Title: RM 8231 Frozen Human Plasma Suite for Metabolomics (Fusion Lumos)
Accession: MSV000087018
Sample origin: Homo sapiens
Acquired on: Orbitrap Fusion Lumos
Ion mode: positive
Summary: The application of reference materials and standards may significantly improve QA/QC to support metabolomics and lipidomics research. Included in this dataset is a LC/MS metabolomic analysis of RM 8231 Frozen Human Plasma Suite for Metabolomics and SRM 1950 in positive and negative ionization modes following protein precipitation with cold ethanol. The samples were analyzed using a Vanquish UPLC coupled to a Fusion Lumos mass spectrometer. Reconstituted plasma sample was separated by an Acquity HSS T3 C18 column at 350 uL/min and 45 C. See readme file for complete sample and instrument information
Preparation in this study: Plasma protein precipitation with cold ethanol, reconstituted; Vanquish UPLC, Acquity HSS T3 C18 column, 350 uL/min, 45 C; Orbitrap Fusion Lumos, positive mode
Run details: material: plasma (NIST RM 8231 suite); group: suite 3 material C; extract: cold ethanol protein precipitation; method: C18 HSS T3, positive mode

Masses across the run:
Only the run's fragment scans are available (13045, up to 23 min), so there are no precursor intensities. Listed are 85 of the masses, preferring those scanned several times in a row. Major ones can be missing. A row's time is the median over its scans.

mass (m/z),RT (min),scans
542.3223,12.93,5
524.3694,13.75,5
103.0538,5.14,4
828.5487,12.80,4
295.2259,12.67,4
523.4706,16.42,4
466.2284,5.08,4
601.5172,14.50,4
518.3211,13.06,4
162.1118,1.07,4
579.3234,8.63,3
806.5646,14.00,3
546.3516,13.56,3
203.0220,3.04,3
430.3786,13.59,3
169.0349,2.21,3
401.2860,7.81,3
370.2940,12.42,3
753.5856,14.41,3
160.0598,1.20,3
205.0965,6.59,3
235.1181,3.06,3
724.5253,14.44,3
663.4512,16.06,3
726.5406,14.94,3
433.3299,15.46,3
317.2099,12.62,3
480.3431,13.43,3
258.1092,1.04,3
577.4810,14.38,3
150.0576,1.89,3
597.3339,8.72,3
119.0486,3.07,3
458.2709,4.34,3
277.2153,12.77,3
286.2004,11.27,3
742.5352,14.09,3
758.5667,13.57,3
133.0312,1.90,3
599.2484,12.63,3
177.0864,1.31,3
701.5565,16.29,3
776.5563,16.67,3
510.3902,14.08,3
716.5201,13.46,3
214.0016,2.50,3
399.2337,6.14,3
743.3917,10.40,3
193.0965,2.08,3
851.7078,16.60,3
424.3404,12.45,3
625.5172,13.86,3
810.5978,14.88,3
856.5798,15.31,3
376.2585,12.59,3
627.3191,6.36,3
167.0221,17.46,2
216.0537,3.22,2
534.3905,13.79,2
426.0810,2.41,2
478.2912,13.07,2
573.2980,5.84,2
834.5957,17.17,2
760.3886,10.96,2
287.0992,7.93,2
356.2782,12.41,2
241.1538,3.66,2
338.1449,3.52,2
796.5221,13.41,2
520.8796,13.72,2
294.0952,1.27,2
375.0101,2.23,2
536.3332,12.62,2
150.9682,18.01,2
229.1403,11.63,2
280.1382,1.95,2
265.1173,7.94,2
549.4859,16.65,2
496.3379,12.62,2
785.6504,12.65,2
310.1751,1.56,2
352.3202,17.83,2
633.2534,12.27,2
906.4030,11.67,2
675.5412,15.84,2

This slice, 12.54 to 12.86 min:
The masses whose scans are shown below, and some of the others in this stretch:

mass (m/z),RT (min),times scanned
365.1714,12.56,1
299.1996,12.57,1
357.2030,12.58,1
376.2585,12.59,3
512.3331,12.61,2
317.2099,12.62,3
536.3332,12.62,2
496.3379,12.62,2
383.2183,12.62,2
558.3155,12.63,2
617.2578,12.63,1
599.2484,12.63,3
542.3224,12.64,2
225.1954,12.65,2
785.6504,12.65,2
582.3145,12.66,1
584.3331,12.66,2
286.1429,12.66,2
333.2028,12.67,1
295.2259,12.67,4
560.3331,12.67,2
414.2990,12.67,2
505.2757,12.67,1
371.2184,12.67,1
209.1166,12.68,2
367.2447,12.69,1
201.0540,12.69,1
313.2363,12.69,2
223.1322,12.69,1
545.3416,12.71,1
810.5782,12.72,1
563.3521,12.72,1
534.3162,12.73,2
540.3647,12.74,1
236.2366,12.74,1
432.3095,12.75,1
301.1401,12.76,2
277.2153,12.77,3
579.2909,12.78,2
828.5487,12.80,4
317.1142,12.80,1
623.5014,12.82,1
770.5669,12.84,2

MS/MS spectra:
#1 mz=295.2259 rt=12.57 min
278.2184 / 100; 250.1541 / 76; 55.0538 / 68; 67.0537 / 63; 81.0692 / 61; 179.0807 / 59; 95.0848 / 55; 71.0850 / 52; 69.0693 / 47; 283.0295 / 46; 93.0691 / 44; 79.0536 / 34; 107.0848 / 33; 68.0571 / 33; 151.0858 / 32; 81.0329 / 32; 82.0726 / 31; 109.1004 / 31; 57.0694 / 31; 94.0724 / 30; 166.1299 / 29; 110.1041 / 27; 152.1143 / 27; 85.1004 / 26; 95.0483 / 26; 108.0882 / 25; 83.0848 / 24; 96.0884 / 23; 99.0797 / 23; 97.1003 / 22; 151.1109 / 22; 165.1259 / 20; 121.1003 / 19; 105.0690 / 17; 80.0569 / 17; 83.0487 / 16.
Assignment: Ion C18H31O3+, likely [M+H]+ of C18H30O3; structure open.
Peak assignments: 165.1259 C11H17O+; 151.1109 C10H15O+; 121.1003 C9H13+; 109.1004 C8H13+; 107.0848 C8H11+; 105.0690 C8H9+; 99.0797 C6H11O+; 97.1003 C7H13+; 95.0848 C7H11+; 95.0483 C6H7O+; 93.0691 C7H9+; 85.1004 C6H13+; 83.0848 C6H11+; 83.0487 C5H7O+; 81.0692 C6H9+; 81.0329 C5H5O+; 79.0536 C6H7+; 71.0850 C5H11+; 69.0693 C5H9+; 67.0537 C5H7+; 57.0694 C4H9+; 55.0538 C4H7+

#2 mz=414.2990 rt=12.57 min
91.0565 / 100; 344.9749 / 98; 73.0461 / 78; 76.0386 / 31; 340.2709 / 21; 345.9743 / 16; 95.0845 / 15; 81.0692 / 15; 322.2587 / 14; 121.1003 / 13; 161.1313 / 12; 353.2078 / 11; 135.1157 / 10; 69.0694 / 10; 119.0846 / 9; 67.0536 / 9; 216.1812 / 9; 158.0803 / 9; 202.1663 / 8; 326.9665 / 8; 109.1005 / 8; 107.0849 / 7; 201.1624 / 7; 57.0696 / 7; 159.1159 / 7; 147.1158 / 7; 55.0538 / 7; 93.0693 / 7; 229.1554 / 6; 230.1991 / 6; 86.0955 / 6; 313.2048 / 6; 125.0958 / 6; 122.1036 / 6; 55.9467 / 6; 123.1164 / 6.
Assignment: Ion formula C26H40NO3+; adduct and structure open. Much of the strong signal is not assigned to this ion.

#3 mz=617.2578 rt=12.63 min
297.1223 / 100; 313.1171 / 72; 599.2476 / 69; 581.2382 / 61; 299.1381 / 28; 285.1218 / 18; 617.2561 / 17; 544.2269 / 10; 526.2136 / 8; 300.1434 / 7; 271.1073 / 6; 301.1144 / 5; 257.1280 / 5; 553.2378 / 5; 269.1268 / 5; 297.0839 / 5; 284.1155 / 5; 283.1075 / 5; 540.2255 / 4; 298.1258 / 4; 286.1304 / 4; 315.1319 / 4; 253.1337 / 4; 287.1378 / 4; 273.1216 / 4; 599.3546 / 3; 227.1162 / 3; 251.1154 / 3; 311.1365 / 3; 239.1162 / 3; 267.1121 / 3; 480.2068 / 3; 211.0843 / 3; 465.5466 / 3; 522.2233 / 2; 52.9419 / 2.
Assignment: Best ion formula, uncertain: C33H37N4O8+. Another ion of the same compound would help confirm this.
Peak assignments: 617.2561 precursor; 599.2476 C33H35N4O7+ loss of H2O; 544.2269 C30H32N4O6+•; 526.2136 C27H32N3O8+ loss of C6H5N; 313.1171 C17H17N2O4+; 297.1223 C17H17N2O3+; 285.1218 C16H17N2O3+; 284.1155 C19H14N3+; 269.1268 C16H17N2O2+

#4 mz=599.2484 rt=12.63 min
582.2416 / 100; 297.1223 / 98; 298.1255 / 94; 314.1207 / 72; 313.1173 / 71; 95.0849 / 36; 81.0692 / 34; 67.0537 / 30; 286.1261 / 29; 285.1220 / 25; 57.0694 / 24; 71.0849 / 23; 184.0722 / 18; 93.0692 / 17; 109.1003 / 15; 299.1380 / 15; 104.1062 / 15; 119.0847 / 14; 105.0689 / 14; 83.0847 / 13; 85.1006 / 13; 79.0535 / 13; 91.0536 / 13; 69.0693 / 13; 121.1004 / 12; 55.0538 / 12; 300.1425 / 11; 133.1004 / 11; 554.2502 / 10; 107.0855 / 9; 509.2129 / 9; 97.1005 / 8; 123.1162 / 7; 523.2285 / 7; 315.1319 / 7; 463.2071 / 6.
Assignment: Ion C33H35N4O7+, likely [M+H]+ of C33H34N4O7; structure open. Likely class: Tetrapyrroles and derivatives. A better scan would help confirm this.
Peak assignments: 554.2502 C32H34N4O5+•; 315.1319 C17H19N2O4+; 314.1207 C14H20NO7+; 300.1425 C14H22NO6+; 299.1380 C17H19N2O3+; 298.1255 C12H18N4O5+•; 297.1223 C17H17N2O3+; 286.1261 C13H20NO6+; 285.1220 C16H17N2O3+; 133.1004 C10H13+; 123.1162 C9H15+; 121.1004 C9H13+; 119.0847 C9H11+; 109.1003 C8H13+; 107.0855 C8H11+; 105.0689 C8H9+; 104.1062 C5H14NO+; 97.1005 C7H13+; 95.0849 C7H11+; 93.0692 C7H9+; 91.0536 C7H7+; 85.1006 C6H13+; 83.0847 C6H11+; 81.0692 C6H9+; 79.0535 C6H7+; 71.0849 C5H11+; 69.0693 C5H9+; 67.0537 C5H7+; 57.0694 C4H9+; 55.0538 C4H7+

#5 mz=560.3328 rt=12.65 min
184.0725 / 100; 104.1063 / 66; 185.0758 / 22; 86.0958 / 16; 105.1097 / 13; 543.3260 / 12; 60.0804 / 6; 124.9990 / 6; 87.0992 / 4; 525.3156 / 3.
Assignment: Ion C28H51NO8P+, likely [M+H]+ of C28H50NO8P; structure open. Likely class: Glycerophospholipids.
Peak assignments: 184.0725 C5H15NO4P+; 124.9990 C2H6O4P+; 104.1063 C5H14NO+; 86.0958 C5H12N+; 60.0804 C3H10N+

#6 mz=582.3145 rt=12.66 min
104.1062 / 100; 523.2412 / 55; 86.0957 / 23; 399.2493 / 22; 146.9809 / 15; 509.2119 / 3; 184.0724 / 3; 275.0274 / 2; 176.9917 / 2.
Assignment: Appears at about the same time as scan 5, and the two masses fit one molecule, C28H50NO8P, as [M+H]+ there and [M+Na]+ here. Tentatively the lipid PC 20:3 (C28H50NO8P, [M+Na]+).
Peak assignments: 523.2412 C25H41NaO8P+ loss of C3H9N; 399.2493 C25H35O4+; 146.9809 C2H5NaO4P+; 104.1062 C5H14NO+; 86.0957 C5H12N+

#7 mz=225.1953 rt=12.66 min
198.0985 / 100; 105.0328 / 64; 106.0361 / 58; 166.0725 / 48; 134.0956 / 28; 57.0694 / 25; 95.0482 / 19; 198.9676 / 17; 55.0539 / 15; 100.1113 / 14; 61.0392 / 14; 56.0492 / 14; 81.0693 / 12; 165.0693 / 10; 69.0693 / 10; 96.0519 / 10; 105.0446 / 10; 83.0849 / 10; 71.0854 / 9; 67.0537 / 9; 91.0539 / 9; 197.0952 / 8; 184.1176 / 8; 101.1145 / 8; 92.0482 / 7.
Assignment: Ion formula C13H25N2O+; adduct and structure open. A better scan would help confirm this. Much of the strong signal is not assigned to this ion.

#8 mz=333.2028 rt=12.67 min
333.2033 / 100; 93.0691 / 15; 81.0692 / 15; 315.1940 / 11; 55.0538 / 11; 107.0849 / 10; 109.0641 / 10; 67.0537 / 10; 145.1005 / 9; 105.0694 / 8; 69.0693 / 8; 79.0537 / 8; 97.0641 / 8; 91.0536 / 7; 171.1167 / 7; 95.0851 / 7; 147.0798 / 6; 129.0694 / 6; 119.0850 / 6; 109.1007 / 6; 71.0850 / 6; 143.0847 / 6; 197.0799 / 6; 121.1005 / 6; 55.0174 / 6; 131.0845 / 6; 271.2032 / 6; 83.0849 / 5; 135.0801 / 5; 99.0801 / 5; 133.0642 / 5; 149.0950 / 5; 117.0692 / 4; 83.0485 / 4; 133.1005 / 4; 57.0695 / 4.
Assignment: Best ion formula, uncertain: C18H30NaO4+. The call may need more than this one scan.
Peak assignments: 333.2033 precursor; 197.0799 C10H13O4+; 171.1167 C13H15+; 149.0950 C10H13O+; 147.0798 C10H11O+; 145.1005 C11H13+; 143.0847 C11H11+; 135.0801 C9H11O+; 133.1005 C10H13+; 133.0642 C9H9O+; 131.0845 C10H11+; 129.0694 C10H9+; 121.1005 C9H13+; 119.0850 C9H11+; 117.0692 C9H9+; 109.1007 C8H13+; 109.0641 C7H9O+; 107.0849 C8H11+; 105.0694 C8H9+; 99.0801 C6H11O+; 97.0641 C6H9O+; 95.0851 C7H11+; 93.0691 C7H9+; 91.0536 C7H7+; 83.0849 C6H11+; 83.0485 C5H7O+; 81.0692 C6H9+; 79.0537 C6H7+; 71.0850 C5H11+; 69.0693 C5H9+; 67.0537 C5H7+; 57.0695 C4H9+; 55.0538 C4H7+; 55.0174 C3H3O+

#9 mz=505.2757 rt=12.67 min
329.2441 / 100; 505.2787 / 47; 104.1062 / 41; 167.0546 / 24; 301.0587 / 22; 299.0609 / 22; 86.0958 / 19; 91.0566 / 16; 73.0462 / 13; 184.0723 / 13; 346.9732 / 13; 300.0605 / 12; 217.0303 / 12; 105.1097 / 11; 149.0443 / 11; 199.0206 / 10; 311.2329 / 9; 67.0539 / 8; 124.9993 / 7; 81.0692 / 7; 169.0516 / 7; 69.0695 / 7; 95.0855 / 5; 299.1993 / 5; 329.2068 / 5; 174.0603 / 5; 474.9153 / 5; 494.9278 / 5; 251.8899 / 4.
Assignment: Mass differences fit C6H8O6 to 329.2441. Small ions: 104.1062 C5H14NO+, 86.0958 C5H12N+, 81.0692 C6H9+, 69.0695 C5H9+, 67.0539 C5H7+.

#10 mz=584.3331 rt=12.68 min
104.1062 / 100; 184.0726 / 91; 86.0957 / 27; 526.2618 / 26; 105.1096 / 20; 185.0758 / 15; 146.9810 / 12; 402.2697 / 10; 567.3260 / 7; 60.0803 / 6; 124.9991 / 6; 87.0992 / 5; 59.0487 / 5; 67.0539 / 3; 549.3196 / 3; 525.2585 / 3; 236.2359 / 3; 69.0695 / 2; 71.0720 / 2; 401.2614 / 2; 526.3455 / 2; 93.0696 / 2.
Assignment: Tentatively the lipid LPC 22:6;O (C30H50NO8P, [M+H]+).
Peak assignments: 184.0726 C5H15NO4P+; 124.9991 C2H6O4P+; 104.1062 C5H14NO+; 86.0957 C5H12N+; 60.0803 C3H10N+; 59.0487 C3H7O+

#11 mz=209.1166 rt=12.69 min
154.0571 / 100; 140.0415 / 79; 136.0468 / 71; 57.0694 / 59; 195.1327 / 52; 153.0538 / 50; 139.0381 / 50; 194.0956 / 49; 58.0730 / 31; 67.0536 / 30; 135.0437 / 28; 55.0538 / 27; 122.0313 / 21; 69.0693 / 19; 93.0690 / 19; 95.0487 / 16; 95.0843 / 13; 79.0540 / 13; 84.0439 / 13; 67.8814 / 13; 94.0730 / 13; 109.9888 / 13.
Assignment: Best ion formula, uncertain: C12H17O3+. Much of the strong signal is not assigned to this ion.

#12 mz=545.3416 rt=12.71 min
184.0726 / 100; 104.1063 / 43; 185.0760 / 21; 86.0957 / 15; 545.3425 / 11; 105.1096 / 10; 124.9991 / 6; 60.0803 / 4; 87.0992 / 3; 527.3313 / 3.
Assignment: Small ions: 104.1063 C5H14NO+, 86.0957 C5H12N+.

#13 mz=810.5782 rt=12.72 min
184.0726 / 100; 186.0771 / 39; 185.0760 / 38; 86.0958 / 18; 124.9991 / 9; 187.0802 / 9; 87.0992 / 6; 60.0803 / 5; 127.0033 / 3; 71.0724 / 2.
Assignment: Small ions: 86.0958 C5H12N+, 60.0803 C3H10N+.

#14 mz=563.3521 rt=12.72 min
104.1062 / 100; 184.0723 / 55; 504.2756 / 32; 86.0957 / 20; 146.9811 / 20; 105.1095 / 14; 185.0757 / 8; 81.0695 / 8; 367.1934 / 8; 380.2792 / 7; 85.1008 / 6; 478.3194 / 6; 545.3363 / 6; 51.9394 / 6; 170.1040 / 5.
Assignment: Small ions: 104.1062 C5H14NO+, 86.0957 C5H12N+, 85.1008 C6H13+, 81.0695 C6H9+.

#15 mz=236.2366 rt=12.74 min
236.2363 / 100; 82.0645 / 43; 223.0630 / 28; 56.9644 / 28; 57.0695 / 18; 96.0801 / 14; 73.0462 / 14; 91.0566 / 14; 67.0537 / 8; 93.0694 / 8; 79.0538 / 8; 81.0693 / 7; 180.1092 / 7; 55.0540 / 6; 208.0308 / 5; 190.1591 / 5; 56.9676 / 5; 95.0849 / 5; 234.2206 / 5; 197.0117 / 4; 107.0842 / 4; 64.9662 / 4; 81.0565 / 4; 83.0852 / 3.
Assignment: Best ion formula, uncertain: C16H30N+. The call may need more than this one scan.
Peak assignments: 236.2363 precursor; 107.0842 C8H11+; 96.0801 C6H10N+; 95.0849 C7H11+; 93.0694 C7H9+; 83.0852 C6H11+; 82.0645 C5H8N+; 81.0693 C6H9+; 79.0538 C6H7+; 67.0537 C5H7+; 57.0695 C4H9+; 55.0540 C4H7+

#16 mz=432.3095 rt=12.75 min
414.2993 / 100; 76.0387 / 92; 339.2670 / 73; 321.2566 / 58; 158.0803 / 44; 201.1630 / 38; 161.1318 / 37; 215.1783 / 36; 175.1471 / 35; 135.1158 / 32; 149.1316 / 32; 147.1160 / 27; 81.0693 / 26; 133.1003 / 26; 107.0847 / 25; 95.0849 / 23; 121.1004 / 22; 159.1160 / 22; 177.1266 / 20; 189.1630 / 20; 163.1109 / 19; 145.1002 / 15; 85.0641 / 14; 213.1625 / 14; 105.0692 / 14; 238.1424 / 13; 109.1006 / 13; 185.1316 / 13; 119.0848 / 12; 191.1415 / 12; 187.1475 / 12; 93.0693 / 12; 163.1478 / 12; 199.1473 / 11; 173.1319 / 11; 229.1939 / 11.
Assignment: Putatively Glycoursodeoxycholic acid (C26H43NO5, [M+H-H2O]+): CC(CCC(=O)NCC(=O)O)C1CCC2C3C(O)CC4CC(O)CCC4(C)C3CCC12C. Class: Lipids and lipid-like molecules > Steroids and steroid derivatives.
Peak assignments: 339.2670 C24H35O+ loss of C2H7NO3; 238.1424 C13H20NO3+; 229.1939 C17H25+; 215.1783 C16H23+; 213.1625 C16H21+; 201.1630 C15H21+; 199.1473 C15H19+; 191.1415 C13H19O+; 189.1630 C14H21+; 187.1475 C14H19+; 185.1316 C14H17+; 177.1266 C12H17O+; 175.1471 C13H19+; 173.1319 C13H17+; 163.1478 C12H19+; 163.1109 C11H15O+; 161.1318 C12H17+; 159.1160 C12H15+; 158.0803 C7H12NO3+ (*C(C)CCC(=O)NCC(=O)O); 149.1316 C11H17+; 147.1160 C11H15+; 145.1002 C11H13+; 135.1158 C10H15+; 133.1003 C10H13+; 121.1004 C9H13+; 119.0848 C9H11+; 109.1006 C8H13+; 107.0847 C8H11+; 105.0692 C8H9+; 95.0849 C7H11+; 93.0693 C7H9+; 81.0693 C6H9+; 76.0387 C2H6NO2+

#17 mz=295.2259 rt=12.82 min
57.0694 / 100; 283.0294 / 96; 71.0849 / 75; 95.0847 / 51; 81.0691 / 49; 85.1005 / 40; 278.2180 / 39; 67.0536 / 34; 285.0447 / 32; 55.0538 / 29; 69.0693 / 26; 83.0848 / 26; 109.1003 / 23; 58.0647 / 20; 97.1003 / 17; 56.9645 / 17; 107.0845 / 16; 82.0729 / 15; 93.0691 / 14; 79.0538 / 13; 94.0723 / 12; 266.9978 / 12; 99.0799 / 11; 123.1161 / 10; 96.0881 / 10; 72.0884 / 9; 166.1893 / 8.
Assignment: Best ion formula, uncertain: C18H31O3+.
Peak assignments: 123.1161 C9H15+; 109.1003 C8H13+; 107.0845 C8H11+; 99.0799 C6H11O+; 97.1003 C7H13+; 95.0847 C7H11+; 93.0691 C7H9+; 85.1005 C6H13+; 83.0848 C6H11+; 81.0691 C6H9+; 79.0538 C6H7+; 71.0849 C5H11+; 69.0693 C5H9+; 67.0536 C5H7+; 57.0694 C4H9+; 55.0538 C4H7+

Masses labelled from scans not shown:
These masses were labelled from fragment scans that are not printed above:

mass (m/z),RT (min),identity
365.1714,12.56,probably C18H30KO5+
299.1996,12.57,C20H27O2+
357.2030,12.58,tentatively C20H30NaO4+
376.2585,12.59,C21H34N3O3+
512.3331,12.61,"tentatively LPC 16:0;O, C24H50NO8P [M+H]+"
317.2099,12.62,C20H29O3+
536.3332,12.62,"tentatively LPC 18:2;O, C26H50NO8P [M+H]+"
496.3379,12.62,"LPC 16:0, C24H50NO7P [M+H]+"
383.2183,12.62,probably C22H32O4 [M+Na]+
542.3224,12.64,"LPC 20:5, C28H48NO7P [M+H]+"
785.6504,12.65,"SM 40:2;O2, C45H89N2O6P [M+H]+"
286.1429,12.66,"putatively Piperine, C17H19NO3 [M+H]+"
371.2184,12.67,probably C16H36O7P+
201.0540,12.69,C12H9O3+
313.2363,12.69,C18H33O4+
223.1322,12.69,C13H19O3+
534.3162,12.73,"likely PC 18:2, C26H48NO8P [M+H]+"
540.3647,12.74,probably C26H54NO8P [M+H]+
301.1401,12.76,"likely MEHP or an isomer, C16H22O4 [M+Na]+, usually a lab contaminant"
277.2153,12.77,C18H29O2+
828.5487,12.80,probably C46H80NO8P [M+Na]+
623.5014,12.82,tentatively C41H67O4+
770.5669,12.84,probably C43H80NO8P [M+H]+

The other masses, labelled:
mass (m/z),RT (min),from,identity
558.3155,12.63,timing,probably [M+Na]+ of the molecule that gives 536.3332 (tentatively LPC 18:2;O)
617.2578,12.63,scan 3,tentatively C33H37N4O8+
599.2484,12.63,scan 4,probably C33H34N4O7 [M+H]+
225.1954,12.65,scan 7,probably C13H25N2O+ (the spectrum may be mixed)
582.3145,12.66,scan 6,"tentatively PC 20:3, C28H50NO8P [M+Na]+"
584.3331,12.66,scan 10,"tentatively LPC 22:6;O, C30H50NO8P [M+H]+"
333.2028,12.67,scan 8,tentatively C18H30NaO4+
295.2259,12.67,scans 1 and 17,probably C18H30O3 [M+H]+
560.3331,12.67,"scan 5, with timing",probably [M+H]+ of the molecule that gives 582.3145 (tentatively PC 20:3)
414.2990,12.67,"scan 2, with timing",probably [M+H-2H2O]+ of the molecule that gives 432.3095 (putatively Glycoursodeoxycholic acid)
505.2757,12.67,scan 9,unknown
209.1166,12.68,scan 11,tentatively C12H17O3+ (the spectrum may be mixed)
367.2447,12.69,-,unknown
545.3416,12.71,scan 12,unknown
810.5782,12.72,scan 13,unknown
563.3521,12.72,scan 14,unknown
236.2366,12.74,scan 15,tentatively C16H30N+
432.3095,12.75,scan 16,"putatively Glycoursodeoxycholic acid, C26H43NO5 [M+H-H2O]+"
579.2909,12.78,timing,"probably [2M+Na]+ of the molecule that gives 301.1401 (likely MEHP or an isomer), usually a lab contaminant"
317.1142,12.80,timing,"probably [M+K]+ of the molecule that gives 301.1401 (likely MEHP or an isomer), usually a lab contaminant"

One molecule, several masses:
- At 12.62 min, 2 masses probably come from one molecule, tentatively LPC 18:2;O (C26H50NO8P): 536.3332 [M+H]+ and 558.3155 [M+Na]+.
- At 12.66 min, 2 masses probably come from one molecule, tentatively PC 20:3 (C28H50NO8P): 582.3145 [M+Na]+ and 560.3331 [M+H]+.
- At 12.75 min, 2 masses probably come from one molecule, putatively Glycoursodeoxycholic acid (C26H43NO5): 432.3095 [M+H-H2O]+ and 414.2990 [M+H-2H2O]+.
- At 12.76 min, 3 masses probably come from one molecule, likely MEHP or an isomer (C16H22O4), usually a lab contaminant: 301.1401 [M+Na]+, 317.1142 [M+K]+ and 579.2909 [2M+Na]+.